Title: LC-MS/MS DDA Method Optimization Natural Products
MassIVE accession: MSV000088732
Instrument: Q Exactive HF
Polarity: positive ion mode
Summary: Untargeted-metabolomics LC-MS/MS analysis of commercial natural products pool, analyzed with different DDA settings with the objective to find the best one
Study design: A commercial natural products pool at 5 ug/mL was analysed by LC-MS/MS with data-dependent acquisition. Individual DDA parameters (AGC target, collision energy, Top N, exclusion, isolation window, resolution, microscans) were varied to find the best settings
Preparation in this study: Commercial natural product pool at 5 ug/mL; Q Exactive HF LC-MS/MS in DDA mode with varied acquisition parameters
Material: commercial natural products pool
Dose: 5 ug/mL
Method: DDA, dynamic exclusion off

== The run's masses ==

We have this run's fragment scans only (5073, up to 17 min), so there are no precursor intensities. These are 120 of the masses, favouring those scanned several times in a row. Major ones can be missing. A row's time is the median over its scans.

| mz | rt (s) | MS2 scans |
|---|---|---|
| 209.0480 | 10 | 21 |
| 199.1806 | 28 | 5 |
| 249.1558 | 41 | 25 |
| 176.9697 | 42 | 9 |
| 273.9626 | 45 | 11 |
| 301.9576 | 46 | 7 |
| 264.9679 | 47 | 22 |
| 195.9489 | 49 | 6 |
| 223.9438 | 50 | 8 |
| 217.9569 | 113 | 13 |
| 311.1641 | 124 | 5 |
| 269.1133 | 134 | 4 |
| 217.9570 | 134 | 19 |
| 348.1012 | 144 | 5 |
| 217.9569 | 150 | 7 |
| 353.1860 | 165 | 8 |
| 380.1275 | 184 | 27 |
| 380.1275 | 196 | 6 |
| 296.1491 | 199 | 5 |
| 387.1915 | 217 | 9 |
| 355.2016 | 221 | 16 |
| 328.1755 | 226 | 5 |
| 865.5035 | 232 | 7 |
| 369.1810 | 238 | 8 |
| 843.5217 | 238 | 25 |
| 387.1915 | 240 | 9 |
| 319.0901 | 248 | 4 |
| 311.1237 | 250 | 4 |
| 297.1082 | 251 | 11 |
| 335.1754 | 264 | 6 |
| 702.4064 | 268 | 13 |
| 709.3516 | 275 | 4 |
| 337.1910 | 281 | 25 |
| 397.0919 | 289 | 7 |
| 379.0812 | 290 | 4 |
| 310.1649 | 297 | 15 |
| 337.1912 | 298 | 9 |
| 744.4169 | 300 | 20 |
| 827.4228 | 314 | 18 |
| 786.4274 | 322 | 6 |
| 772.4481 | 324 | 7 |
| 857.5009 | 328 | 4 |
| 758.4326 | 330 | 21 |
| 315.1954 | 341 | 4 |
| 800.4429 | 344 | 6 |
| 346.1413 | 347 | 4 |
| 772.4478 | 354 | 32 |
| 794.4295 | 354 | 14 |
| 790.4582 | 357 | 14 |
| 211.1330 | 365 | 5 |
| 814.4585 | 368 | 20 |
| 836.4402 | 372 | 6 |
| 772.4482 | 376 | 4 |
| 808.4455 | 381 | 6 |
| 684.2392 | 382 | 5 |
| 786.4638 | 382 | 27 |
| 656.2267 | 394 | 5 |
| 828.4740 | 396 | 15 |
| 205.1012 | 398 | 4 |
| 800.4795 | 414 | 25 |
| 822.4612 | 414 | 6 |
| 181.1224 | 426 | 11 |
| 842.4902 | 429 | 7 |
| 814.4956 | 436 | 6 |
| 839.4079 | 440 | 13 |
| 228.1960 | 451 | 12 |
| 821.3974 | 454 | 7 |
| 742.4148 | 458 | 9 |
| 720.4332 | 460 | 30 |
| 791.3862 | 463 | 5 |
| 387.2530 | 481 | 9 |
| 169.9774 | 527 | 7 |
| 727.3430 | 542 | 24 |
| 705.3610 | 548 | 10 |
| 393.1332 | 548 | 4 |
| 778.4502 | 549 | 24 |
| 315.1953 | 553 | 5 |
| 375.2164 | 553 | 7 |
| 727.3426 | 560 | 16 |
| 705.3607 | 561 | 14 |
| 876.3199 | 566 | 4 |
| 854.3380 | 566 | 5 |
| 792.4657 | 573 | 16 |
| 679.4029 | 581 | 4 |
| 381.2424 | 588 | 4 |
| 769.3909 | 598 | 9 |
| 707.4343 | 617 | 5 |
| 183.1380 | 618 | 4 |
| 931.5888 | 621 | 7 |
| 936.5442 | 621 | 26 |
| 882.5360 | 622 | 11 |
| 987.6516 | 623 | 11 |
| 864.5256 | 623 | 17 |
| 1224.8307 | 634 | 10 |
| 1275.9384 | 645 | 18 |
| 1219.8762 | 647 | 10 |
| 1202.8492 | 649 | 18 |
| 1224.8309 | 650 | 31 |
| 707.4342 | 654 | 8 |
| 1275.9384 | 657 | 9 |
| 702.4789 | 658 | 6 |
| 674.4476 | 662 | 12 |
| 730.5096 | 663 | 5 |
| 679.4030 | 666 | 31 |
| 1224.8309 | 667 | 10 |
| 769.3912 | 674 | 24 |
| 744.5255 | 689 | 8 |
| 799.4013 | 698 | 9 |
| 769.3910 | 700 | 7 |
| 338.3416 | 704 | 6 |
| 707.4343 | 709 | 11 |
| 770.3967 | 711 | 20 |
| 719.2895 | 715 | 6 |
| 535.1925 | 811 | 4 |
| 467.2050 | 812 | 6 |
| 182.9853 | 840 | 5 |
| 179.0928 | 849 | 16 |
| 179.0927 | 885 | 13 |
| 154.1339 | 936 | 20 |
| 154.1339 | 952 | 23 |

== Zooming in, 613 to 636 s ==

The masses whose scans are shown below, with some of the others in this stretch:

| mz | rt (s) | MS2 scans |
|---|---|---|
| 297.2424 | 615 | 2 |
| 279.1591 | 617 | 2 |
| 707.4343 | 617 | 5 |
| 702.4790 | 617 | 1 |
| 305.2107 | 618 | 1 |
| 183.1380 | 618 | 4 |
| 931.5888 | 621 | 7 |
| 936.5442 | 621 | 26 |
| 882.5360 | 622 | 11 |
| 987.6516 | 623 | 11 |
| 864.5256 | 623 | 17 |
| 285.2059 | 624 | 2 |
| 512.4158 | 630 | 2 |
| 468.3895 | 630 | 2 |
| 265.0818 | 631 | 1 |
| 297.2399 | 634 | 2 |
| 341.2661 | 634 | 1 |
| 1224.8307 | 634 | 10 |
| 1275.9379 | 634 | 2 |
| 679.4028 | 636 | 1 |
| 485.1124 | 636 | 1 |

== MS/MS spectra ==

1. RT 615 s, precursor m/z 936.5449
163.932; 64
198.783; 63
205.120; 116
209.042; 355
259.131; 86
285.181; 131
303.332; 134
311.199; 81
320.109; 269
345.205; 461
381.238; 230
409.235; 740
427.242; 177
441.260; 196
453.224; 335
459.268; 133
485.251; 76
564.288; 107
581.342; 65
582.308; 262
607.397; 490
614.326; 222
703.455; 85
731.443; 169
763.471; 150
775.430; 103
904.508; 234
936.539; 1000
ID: Level 3: C51H79NO13 | [M+Na]+ | Rapamycin or isomer | COC1CC2CCC(C)C(O)(O2)C(=O)C(=O)N2CCCCC2C(=O)OC(C(C)CC2CCC(O)C(OC)C2)CC(=O)C(C)=CC(C)C(O)C(OC)C(=O)C(C)CC(C)C=CC=CC=C1C

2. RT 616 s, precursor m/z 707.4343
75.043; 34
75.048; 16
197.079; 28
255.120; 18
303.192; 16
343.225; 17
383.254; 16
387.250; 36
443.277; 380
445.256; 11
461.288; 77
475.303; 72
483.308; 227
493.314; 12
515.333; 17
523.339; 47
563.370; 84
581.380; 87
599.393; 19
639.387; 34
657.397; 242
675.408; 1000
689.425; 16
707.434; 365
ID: C37H64NaO11+; most likely C37H64O11 as [M+Na]+. No structure assigned. Likely class: Fatty Acyls.

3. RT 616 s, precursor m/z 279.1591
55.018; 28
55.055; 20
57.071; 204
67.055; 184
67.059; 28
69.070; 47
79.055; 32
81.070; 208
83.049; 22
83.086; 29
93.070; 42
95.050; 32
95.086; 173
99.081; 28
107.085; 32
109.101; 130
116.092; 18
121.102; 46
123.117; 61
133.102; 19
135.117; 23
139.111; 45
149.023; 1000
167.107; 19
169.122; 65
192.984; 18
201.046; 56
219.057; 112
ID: Tentatively Dibutyl phthalate, CCCCOC(=O)c1ccccc1C(=O)OCCCC or a related isomer (C16H22O4, [M+H]+). Likely class: Benzene and substituted derivatives.

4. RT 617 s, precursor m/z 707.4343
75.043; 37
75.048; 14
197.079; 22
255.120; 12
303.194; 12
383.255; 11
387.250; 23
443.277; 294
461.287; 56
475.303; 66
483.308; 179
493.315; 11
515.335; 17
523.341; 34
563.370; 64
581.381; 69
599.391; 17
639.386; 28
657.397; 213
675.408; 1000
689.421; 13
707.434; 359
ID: C37H64NaO11+; most likely C37H64O11 as [M+Na]+. No structure assigned. Likely class: Fatty Acyls.

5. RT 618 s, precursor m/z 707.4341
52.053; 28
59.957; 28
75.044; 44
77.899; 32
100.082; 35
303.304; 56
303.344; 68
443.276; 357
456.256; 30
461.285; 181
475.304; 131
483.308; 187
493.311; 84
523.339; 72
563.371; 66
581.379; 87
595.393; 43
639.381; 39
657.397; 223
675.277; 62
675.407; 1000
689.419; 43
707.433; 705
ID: C37H64NaO11+; most likely C37H64O11 as [M+Na]+. No structure assigned. Likely class: Fatty Acyls.

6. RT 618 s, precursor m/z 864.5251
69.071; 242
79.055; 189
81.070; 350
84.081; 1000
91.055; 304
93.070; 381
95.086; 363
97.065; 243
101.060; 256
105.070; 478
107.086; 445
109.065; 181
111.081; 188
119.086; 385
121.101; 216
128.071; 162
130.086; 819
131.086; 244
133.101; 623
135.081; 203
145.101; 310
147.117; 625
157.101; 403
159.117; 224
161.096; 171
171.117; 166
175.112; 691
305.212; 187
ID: Best ion formula, uncertain: C50H74NO11+.
Candidates for C50H77NO13 [M+H-2H2O]+, with the chance of each:
COC1CC(CC(C)C2CC(=O)C(C)C=C(C)C(O)C(OC)C(=O)C(C)CC(C)C=CC=CC=C(C)C(O)CC3CCC(C)C(O)(O3)C(=O)C(=O)N3CCCCC3C(=O)O2)CCC1O (17%)
41-O-demethylrapamycin, COC1CC2CCC(C)C(O)(O2)C(=O)C(=O)N2CCCCC2C(=O)OC(C(C)CC2CCC(O)C(O)C2)CC(=O)C(C)C=C(C)C(O)C(OC)C(=O)C(C)CC(C)C=CC=CC=C1C (3%)
not listed (80%)

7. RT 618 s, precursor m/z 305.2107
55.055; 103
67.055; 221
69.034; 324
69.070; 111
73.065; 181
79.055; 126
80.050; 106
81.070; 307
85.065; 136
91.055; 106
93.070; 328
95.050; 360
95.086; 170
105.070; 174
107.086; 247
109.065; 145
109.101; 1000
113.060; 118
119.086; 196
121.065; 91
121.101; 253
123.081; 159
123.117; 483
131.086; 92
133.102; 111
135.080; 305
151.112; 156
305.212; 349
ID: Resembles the [M+H-H2O]+ spectrum of FA 18:3;O2 (m/z 293.2111); the precursor differs by +C. Ion formula C19H29O3+. The formula is firmer than the structure.

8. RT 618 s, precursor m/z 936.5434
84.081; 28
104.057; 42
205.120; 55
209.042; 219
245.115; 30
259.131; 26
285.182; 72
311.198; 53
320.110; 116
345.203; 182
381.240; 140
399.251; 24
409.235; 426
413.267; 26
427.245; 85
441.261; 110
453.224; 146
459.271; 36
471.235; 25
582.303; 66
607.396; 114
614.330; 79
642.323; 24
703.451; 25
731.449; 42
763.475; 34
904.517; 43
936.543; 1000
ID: Losses from the precursor: CH4O to 904.517. [M+Na]+ of C51H79NO13, probably Rapamycin, COC1CC2CCC(C)C(O)(O2)C(=O)C(=O)N2CCCCC2C(=O)OC(C(C)CC2CCC(O)C(OC)C2)CC(=O)C(C)C=C(C)C(O)C(OC)C(=O)C(C)CC(C)C=CC=CC=C1C. Likely class: Peptidomimetics.
Candidates for C51H79NO13 [M+Na]+, with the chance of each:
Rapamycin, COC1CC2CCC(C)C(O)(O2)C(=O)C(=O)N2CCCCC2C(=O)OC(C(C)CC2CCC(O)C(OC)C2)CC(=O)C(C)C=C(C)C(O)C(OC)C(=O)C(C)CC(C)C=CC=CC=C1C (71%)
COC1CC2CCC(C)C(OC)(O2)C(=O)C(=O)N2CCCCC2C(=O)OC(C(C)CC2CCC(O)C(OC)C2)CC(=O)C(C)C=C(C)C(O)C(OC)C(=O)C(C)CCC=CC=CC=C1C (4%)
COC1CC2CCC(C)C(O)(O2)C(=O)C(=O)N2CCCCC2C(=O)OC(C(C)CC2CCC(O)C(CO)C2)CC(=O)C(C)=CC(C)C(O)C(OC)C(=O)C(C)CC(C)C=CC=CC=C1C (3%)
not listed (22%)

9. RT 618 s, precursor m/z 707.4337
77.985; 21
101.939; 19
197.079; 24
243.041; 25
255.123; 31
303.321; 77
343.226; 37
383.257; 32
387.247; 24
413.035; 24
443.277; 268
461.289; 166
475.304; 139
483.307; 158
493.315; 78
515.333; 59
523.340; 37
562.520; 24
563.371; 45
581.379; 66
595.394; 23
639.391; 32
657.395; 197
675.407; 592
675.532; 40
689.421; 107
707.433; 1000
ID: C37H64NaO11+; most likely C37H64O11 as [M+Na]+. No structure assigned. Likely class: Fatty Acyls.

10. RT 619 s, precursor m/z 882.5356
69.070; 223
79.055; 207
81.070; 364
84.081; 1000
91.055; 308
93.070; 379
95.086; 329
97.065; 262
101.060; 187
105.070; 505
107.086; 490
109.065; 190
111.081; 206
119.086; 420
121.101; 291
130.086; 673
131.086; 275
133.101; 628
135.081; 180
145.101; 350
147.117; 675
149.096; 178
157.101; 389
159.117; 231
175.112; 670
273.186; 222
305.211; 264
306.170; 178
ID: Best ion formula, uncertain: C50H76NO12+.
Candidates, with the chance of each:
COC1CC(CC(C)C2CC(=O)C(C)=CC(C)C(O)C(OC)C(=O)C(C)CC(C)C=CC=CC=C(C)C(O)CC3CCC(C)C(O)(O3)C(=O)C(=O)N3CCCCC3C(=O)O2)CCC1O as [M+H-H2O]+ (18%)
COC1CC(CC(C)C2CC(=O)C(C)C=C(C)C(O)C(OC)C(=O)C(C)CC(C)C=CC=CC=C(C)C=CC3CCC(C)C(O)(O3)C(=O)C(=O)N3CCCCC3C(=O)O2)CCC1O as [M+H]+ (5%)
41-O-demethylrapamycin, COC1CC2CCC(C)C(O)(O2)C(=O)C(=O)N2CCCCC2C(=O)OC(C(C)CC2CCC(O)C(O)C2)CC(=O)C(C)C=C(C)C(O)C(OC)C(=O)C(C)CC(C)C=CC=CC=C1C as [M+H-H2O]+ (3%)
not listed (74%)

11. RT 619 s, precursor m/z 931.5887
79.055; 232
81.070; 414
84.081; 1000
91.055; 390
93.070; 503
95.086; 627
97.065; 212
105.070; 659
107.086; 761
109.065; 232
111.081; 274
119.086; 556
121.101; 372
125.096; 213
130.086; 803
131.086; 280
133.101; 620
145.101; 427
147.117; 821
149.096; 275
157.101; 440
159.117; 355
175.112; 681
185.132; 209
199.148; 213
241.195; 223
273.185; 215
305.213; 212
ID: Comes out with scan 8, and together they fit one molecule, C51H79NO13, as [M+Na]+ there and [M+NH4]+ here. [M+NH4]+ of C51H79NO13, probably Rapamycin, COC1CC2CCC(C)C(O)(O2)C(=O)C(=O)N2CCCCC2C(=O)OC(C(C)CC2CCC(O)C(OC)C2)CC(=O)C(C)C=C(C)C(O)C(OC)C(=O)C(C)CC(C)C=CC=CC=C1C. Likely class: Peptidomimetics.
Candidates for C51H79NO13 [M+NH4]+, with the chance of each:
Rapamycin, COC1CC2CCC(C)C(O)(O2)C(=O)C(=O)N2CCCCC2C(=O)OC(C(C)CC2CCC(O)C(OC)C2)CC(=O)C(C)C=C(C)C(O)C(OC)C(=O)C(C)CC(C)C=CC=CC=C1C (78%)
Seco Rapamycin, COC(CC1CCC(C)C(O)(C(=O)C(=O)N2CCCCC2C(=O)O)O1)C(C)=CC=CC=CC(C)CC(C)C(=O)C(OC)C(O)C(C)=CC(C)C(=O)C=CC(C)CC1CCC(O)C(OC)C1 (4%)
not listed (18%)

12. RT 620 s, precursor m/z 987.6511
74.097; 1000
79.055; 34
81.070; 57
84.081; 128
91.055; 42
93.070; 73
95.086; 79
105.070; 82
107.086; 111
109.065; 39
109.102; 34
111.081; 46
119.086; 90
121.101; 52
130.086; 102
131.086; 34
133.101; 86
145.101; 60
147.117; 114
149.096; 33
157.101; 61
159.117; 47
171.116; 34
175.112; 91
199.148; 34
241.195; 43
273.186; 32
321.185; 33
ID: Tentatively CCOC1CCC(CC(C)C2CC(=O)C(C)C=C(C)C(OCC)C(OC)C(=O)C(C)CC(C)C=CC=CC=C(C)C(OC)CC3CCC(C)C(O)(O3)C(=O)C(=O)N3CCCCC3C(=O)O2)CC1OC or a related isomer (C55H87NO13, [M+NH4]+).
Candidates for C55H87NO13 [M+NH4]+, with the chance of each:
CCCCOC1CCC(CC(C)C2CC(=O)C(C)C=C(C)C(O)C(OC)C(=O)C(C)CC(C)C=CC=CC=C(C)C(OC)CC3CCC(C)C(O)(O3)C(=O)C(=O)N3CCCCC3C(=O)O2)CC1OC (6%)
CCOC1CCC(CC(C)C2CC(=O)C(C)C=C(C)C(OCC)C(OC)C(=O)C(C)CC(C)C=CC=CC=C(C)C(OC)CC3CCC(C)C(O)(O3)C(=O)C(=O)N3CCCCC3C(=O)O2)CC1OC (6%)
C=C1C(C)CC(C)C=CC=CC=C(C)C(OC)CC2CCC(C)C(O)(O2)C(=O)C(=O)N2CCCCC2C(=O)OC(C(C)CC2CCC(OCCOC)C(OC)C2)CC(=O)C(C)C=C(C)C(O)C1OC (5%)
CCCOC1CCC(CC(C)C2CC(=O)C(C)C=C(C)C(OC)C(OC)C(=O)C(C)CC(C)C=CC=CC=C(C)C(OC)CC3CCC(C)C(O)(O3)C(=O)C(=O)N3CCCCC3C(=O)O2)CC1OC (4%)
not listed (79%)

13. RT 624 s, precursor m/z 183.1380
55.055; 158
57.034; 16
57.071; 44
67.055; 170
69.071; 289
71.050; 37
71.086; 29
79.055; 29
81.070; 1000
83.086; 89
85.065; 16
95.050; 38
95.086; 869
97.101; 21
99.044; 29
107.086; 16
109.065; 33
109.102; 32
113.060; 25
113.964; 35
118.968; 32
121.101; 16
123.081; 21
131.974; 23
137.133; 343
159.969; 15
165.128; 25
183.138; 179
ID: Losses from the precursor: CH2O2 to 137.133. C11H19O2+; most likely C11H18O2 as [M+H]+. No structure assigned.

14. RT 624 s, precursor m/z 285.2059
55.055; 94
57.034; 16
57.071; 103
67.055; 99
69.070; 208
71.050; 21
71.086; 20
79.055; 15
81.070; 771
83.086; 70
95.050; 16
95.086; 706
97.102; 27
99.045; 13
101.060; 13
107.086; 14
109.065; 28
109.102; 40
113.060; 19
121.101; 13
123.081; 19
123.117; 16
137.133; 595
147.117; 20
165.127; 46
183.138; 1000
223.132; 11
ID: C16H29O4+; most likely C16H28O4 as [M+H]+. No structure assigned.

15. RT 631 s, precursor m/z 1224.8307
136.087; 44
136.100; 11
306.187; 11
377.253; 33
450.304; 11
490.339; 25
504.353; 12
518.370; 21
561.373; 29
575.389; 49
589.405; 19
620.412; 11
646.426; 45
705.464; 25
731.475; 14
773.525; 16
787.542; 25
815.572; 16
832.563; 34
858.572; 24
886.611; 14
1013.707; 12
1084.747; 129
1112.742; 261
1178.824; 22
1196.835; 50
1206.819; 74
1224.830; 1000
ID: C62H111N11NaO12+; most likely C62H111N11O12 as [M+Na]+. No structure assigned.

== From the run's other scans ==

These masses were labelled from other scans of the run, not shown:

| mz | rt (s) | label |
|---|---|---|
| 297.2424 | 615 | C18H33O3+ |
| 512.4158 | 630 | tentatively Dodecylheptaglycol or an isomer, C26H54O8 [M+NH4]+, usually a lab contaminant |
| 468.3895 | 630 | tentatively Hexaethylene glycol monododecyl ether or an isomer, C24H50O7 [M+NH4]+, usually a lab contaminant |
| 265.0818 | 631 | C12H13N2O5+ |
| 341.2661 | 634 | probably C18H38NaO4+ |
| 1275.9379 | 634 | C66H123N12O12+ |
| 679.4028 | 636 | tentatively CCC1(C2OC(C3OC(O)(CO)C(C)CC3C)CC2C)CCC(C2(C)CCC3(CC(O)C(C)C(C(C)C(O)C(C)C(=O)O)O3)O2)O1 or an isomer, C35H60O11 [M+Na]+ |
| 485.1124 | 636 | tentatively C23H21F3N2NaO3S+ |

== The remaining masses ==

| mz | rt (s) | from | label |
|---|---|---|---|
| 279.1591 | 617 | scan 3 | tentatively Dibutyl phthalate or an isomer, C16H22O4 [M+H]+, usually a lab contaminant |
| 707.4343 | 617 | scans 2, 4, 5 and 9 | probably C37H64O11 [M+Na]+ |
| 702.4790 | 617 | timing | probably [M+NH4]+ of the molecule that gives 707.4343 (C37H64O11) |
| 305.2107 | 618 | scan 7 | C19H29O3+ |
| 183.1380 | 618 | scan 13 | probably C11H18O2 [M+H]+ |
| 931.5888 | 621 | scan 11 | likely Rapamycin, C51H79NO13 [M+NH4]+ |
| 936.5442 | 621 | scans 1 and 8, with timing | probably [M+Na]+ of the molecule that gives 931.5888 (likely Rapamycin) |
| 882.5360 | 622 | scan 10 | tentatively C50H76NO12+ |
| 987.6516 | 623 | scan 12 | tentatively CCOC1CCC(CC(C)C2CC(=O)C(C)C=C(C)C(OCC)C(OC)C(=O)C(C)CC(C)C=CC=CC=C(C)C(OC)CC3CCC(C)C(O)(O3)C(=O)C(=O)N3CCCCC3C(=O)O2)CC1OC or an isomer, C55H87NO13 [M+NH4]+ |
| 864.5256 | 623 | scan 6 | tentatively C50H74NO11+ |
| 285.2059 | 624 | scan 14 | probably C16H28O4 [M+H]+ |
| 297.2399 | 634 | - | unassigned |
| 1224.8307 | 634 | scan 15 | probably C62H111N11O12 [M+Na]+ |

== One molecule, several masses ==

- At 617 s, 2 masses probably come from one molecule, C37H64O11: 707.4343 [M+Na]+ and 702.4790 [M+NH4]+.
- At 621 s, 2 masses probably come from one molecule, likely Rapamycin (C51H79NO13): 931.5888 [M+NH4]+ and 936.5442 [M+Na]+.